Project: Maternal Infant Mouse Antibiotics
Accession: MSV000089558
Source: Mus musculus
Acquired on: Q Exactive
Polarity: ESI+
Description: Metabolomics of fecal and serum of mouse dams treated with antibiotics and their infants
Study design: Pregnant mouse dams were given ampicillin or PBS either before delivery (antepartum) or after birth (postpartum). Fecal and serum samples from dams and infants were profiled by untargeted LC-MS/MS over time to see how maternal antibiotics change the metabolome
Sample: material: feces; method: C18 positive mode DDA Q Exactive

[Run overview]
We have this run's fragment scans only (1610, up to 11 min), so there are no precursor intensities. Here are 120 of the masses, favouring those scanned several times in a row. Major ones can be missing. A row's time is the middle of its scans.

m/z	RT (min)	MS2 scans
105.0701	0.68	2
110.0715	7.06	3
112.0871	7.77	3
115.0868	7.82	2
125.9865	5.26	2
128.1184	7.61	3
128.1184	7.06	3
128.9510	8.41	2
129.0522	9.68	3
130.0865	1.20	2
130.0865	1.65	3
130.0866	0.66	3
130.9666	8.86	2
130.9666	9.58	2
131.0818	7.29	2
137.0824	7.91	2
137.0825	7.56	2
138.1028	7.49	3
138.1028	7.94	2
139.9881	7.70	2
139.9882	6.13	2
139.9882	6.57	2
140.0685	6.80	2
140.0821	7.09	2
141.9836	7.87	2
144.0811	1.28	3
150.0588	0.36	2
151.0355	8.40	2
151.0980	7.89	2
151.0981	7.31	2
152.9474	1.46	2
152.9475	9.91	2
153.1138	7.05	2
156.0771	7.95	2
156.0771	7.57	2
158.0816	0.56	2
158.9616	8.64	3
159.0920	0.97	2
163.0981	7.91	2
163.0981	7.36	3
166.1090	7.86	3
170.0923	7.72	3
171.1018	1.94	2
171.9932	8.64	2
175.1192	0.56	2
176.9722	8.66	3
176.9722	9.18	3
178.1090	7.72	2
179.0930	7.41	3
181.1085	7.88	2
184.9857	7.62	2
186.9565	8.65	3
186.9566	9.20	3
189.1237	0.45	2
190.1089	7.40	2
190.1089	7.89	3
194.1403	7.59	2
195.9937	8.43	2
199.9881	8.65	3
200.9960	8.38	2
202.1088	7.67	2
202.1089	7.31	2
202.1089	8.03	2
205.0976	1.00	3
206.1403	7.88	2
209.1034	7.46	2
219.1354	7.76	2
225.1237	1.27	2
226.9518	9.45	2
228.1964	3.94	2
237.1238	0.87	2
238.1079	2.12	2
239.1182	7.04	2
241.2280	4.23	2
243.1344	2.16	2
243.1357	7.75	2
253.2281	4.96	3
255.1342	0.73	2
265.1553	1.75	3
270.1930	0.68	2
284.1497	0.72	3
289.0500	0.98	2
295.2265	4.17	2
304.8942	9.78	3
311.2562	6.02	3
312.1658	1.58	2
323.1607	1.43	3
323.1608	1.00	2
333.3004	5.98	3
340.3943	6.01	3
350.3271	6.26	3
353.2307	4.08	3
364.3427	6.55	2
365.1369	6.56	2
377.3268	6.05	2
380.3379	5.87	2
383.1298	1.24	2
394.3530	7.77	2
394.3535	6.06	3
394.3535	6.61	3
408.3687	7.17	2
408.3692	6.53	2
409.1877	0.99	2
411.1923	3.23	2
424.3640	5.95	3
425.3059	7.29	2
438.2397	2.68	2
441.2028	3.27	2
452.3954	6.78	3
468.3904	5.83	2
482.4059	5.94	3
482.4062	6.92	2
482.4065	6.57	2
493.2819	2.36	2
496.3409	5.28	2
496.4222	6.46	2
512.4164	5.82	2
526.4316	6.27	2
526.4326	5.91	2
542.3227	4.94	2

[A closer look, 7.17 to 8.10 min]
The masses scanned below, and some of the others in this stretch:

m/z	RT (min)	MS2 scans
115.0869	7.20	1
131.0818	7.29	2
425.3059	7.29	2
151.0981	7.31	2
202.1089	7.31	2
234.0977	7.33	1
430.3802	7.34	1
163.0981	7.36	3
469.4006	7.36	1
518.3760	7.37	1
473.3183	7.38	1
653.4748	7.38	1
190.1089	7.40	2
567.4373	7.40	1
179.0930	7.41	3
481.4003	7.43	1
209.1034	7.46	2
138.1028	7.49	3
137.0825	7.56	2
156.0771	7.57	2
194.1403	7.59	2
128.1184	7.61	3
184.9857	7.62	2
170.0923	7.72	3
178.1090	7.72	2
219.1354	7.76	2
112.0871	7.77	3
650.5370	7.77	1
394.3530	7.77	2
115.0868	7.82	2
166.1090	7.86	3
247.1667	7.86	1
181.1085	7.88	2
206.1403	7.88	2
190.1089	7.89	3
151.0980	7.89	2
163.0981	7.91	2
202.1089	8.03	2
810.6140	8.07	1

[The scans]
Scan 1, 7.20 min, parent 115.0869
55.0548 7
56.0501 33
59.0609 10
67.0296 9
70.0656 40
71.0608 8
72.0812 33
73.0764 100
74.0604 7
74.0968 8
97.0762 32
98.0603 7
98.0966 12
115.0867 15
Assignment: C5H11N2O+; most likely C5H10N2O as [M+H]+. No structure assigned.
Peaks:
- 115.0867 = C5H11N2O+ precursor
- 98.0603 = C5H8NO+ (loss of NH3)
- 97.0762 = C5H9N2+ (loss of H2O)
- 74.0604 = C3H8NO+ (loss of C2H3N)
- 73.0764 = C3H9N2+ (loss of C2H2O)
- 72.0812 = C4H10N+ (loss of HNCO)
- 71.0608 = C3H7N2+ (loss of C2H4O)
- 70.0656 = C4H8N+ (loss of CH3NO)
- 67.0296 = C3H3N2+
- 59.0609 = C2H7N2+ (loss of C3H4O)
- 56.0501 = C3H6N+ (loss of C2H5NO)
- 55.0548 = C4H7+ (loss of CH4N2O)

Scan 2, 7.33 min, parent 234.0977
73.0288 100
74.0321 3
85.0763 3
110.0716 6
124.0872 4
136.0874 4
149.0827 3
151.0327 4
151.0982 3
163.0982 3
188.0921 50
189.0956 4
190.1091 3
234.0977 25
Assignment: Ion formula probably C9H16NO6+.
Peaks:
- 234.0977 = C9H16NO6+ precursor
- 188.0921 = C8H14NO4+ (loss of CH2O2)
- 73.0288 = C3H5O2+ (loss of C6H11NO4)
Chance of each structure for C9H15NO6 [M+H]+:
- 2-[bis(2-formyloxyethyl)amino]ethyl formate, O=COCCN(CCOC=O)CCOC=O: 26%
- none of these: 74%

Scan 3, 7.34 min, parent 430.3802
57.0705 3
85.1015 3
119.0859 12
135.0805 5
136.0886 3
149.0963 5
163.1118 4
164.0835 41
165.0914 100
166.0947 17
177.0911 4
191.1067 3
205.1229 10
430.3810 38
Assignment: Small ions: 165.0914 C10H13O2+, 135.0805 C9H11O+, 119.0859 C9H11+.

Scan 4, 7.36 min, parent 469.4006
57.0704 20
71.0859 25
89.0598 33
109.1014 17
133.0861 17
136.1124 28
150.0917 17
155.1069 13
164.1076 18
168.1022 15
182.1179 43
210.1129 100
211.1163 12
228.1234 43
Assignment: Ion formula probably C27H53N2O4+. This ion alone may not settle the call.
Peaks:
- 228.1234 = C11H18NO4+
- 210.1129 = C11H16NO3+
- 182.1179 = C10H16NO2+
- 168.1022 = C9H14NO2+
- 164.1076 = C10H14NO+
- 155.1069 = C9H15O2+
- 150.0917 = C9H12NO+
- 136.1124 = C9H14N+
- 109.1014 = C8H13+
- 71.0859 = C5H11+
- 57.0704 = C4H9+

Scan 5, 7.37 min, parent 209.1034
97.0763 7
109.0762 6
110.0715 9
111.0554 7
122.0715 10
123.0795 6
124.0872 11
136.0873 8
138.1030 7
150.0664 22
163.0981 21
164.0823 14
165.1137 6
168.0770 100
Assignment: Ion formula probably C9H13N4O2+.
Peaks:
- 168.0770 = C7H10N3O2+ (loss of C2H3N)
- 165.1137 = C8H13N4+ (loss of CO2)
- 164.0823 = C8H10N3O+ (loss of CH3NO)
- 163.0981 = C8H11N4+ (loss of CH2O2)
- 150.0664 = C7H8N3O+ (loss of C2H5NO)
- 138.1030 = C7H12N3+ (loss of C2HNO2)
- 136.0873 = C7H10N3+ (loss of C2H3NO2)
- 124.0872 = C6H10N3+ (loss of C3H3NO2)
- 122.0715 = C6H8N3+ (loss of C3H5NO2)
- 111.0554 = C5H7N2O+ (loss of C4H6N2O)
- 110.0715 = C5H8N3+ (loss of C4H5NO2)
- 109.0762 = C6H9N2+ (loss of C3H4N2O2)
- 97.0763 = C5H9N2+ (loss of C4H4N2O2)

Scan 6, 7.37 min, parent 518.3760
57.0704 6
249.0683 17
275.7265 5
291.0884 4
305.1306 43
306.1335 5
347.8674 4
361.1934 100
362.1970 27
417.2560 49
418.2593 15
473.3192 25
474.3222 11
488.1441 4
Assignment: Precursor loses C2H7N to 473.3192. Small ions: 57.0704 C4H9+. Ranked ion formulas (unconfirmed): C31H53NO3P+, score 0.09.

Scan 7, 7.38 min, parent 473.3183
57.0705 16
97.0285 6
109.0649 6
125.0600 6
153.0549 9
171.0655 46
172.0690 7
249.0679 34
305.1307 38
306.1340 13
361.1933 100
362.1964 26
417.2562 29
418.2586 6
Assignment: Ion formula probably C29H46O3P+.
Peaks:
- 417.2562 = C25H38O3P+ (loss of C4H8)
- 361.1933 = C21H30O3P+ (loss of C8H16)
- 305.1307 = C17H22O3P+ (loss of C12H24)
- 249.0679 = C13H14O3P+
- 57.0705 = C4H9+
Chance of each structure for C29H45O3P [M+H]+:
- CC(C)(C)c1ccc(OP(C)(=O)Oc2ccc(C(C)(C)C)cc2C(C)(C)C)c(C(C)(C)C)c1: 15%
- bis(2,4-ditert-butylphenyl) methyl phosphite, COP(Oc1ccc(C(C)(C)C)cc1C(C)(C)C)Oc1ccc(C(C)(C)C)cc1C(C)(C)C: 14%
- Cc1cc(C(C)(C)C)c(OP(O)Oc2ccc(C(C)(C)C)cc2C(C)(C)C)c(C(C)(C)C)c1: 5%
- none of these: 66%

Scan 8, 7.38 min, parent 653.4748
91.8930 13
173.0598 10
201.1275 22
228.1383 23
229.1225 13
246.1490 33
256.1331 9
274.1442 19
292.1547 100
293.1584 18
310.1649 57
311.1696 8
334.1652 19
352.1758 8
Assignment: Ion formula probably C36H65N2O8+.
Peaks:
- 352.1758 = C18H26NO6+
- 334.1652 = C18H24NO5+
- 310.1649 = C16H24NO5+
- 292.1547 = C16H22NO4+
- 274.1442 = C16H20NO3+
- 256.1331 = C16H18NO2+
- 246.1490 = C15H20NO2+
- 229.1225 = C15H17O2+
- 228.1383 = C15H18NO+
- 201.1275 = C14H17O+
- 173.0598 = C11H9O2+

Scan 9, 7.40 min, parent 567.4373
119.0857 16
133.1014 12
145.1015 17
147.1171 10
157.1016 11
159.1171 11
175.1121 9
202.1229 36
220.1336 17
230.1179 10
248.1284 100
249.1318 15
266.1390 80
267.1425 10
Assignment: Ion formula probably C32H59N2O6+.
Peaks:
- 266.1390 = C14H20NO4+
- 248.1284 = C14H18NO3+
- 230.1179 = C14H16NO2+
- 220.1336 = C13H18NO2+
- 202.1229 = C13H16NO+
- 175.1121 = C12H15O+
- 159.1171 = C12H15+
- 157.1016 = C12H13+
- 147.1171 = C11H15+
- 145.1015 = C11H13+
- 133.1014 = C10H13+
- 119.0857 = C9H11+

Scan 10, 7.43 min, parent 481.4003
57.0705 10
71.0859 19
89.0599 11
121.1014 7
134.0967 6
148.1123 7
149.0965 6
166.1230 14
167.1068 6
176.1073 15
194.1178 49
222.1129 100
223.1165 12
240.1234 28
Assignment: C28H53N2O4+; most likely C28H49NO4 as [M+NH4]+. No structure assigned.
Peaks:
- 240.1234 = C12H18NO4+
- 222.1129 = C12H16NO3+
- 194.1178 = C11H16NO2+
- 176.1073 = C11H14NO+
- 167.1068 = C10H15O2+
- 166.1230 = C10H16NO+
- 149.0965 = C10H13O+
- 148.1123 = C10H14N+
- 134.0967 = C9H12N+
- 121.1014 = C9H13+
- 71.0859 = C5H11+
- 57.0705 = C4H9+

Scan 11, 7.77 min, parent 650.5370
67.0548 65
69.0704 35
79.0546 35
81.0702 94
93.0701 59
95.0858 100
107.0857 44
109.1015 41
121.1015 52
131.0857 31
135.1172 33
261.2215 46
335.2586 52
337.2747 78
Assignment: Ion formula probably C39H72NO6+.
Peaks:
- 337.2747 = C21H37O3+
- 335.2586 = C21H35O3+
- 261.2215 = C18H29O+
- 135.1172 = C10H15+
- 131.0857 = C10H11+
- 121.1015 = C9H13+
- 109.1015 = C8H13+
- 107.0857 = C8H11+
- 95.0858 = C7H11+
- 93.0701 = C7H9+
- 81.0702 = C6H9+
- 79.0546 = C6H7+
- 69.0704 = C5H9+
- 67.0548 = C5H7+

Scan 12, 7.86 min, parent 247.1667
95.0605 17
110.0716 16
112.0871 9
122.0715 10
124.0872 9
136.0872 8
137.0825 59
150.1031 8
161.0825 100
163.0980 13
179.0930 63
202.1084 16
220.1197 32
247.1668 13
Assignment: Ion formula probably C12H19N6+. This ion alone may not settle the call.
Peaks:
- 247.1668 = C12H19N6+ precursor
- 202.1084 = C10H12N5+ (loss of C2H7N)
- 163.0980 = C8H11N4+ (loss of C4H8N2)
- 161.0825 = C8H9N4+ (loss of C4H10N2)
- 150.1031 = C8H12N3+ (loss of C4H7N3)
- 137.0825 = C6H9N4+ (loss of C6H10N2)
- 136.0872 = C7H10N3+ (loss of C5H9N3)
- 124.0872 = C6H10N3+ (loss of C6H9N3)
- 122.0715 = C6H8N3+ (loss of C6H11N3)
- 112.0871 = C5H10N3+ (loss of C7H9N3)
- 110.0716 = C5H8N3+ (loss of C7H11N3)
- 95.0605 = C5H7N2+ (loss of C7H12N4)

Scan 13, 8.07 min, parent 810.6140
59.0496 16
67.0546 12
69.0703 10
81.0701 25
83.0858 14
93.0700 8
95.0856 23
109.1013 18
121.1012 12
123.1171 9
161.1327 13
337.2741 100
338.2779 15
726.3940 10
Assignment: Small ions: 161.1327 C12H17+, 123.1171 C9H15+, 121.1012 C9H13+, 109.1013 C8H13+, 95.0856 C7H11+, 93.0700 C7H9+, 83.0858 C6H11+, 81.0701 C6H9+, 69.0703 C5H9+, 67.0546 C5H7+, 59.0496 C3H7O+.

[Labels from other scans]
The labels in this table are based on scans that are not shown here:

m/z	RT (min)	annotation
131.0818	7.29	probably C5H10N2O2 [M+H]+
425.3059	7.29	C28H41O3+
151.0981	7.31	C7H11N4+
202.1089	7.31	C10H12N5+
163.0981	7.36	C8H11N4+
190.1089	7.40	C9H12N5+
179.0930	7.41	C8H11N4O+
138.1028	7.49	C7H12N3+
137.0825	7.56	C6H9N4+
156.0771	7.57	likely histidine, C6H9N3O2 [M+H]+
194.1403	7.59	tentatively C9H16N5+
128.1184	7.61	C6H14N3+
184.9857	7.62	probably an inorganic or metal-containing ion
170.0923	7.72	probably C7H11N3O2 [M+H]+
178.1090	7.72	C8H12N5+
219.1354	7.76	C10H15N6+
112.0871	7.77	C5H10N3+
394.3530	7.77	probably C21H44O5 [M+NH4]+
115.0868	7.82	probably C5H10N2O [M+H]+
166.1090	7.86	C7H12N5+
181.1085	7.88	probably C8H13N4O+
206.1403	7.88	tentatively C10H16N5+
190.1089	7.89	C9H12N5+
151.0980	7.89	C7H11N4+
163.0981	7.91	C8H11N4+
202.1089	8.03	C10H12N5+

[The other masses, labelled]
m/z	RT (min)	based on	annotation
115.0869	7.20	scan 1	probably C5H10N2O [M+H]+
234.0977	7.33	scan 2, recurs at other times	tentatively C9H16NO6+ (perhaps background, or a peak's tail)
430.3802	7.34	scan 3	unknown
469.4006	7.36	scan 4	tentatively C27H53N2O4+
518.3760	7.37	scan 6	unknown
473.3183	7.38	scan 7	tentatively C29H46O3P+
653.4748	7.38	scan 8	tentatively C36H65N2O8+
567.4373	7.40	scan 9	tentatively C32H59N2O6+
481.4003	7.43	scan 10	probably C28H49NO4 [M+NH4]+
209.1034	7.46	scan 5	tentatively C9H13N4O2+
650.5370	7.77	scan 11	tentatively C39H72NO6+
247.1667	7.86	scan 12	tentatively C12H19N6+
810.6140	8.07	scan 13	unknown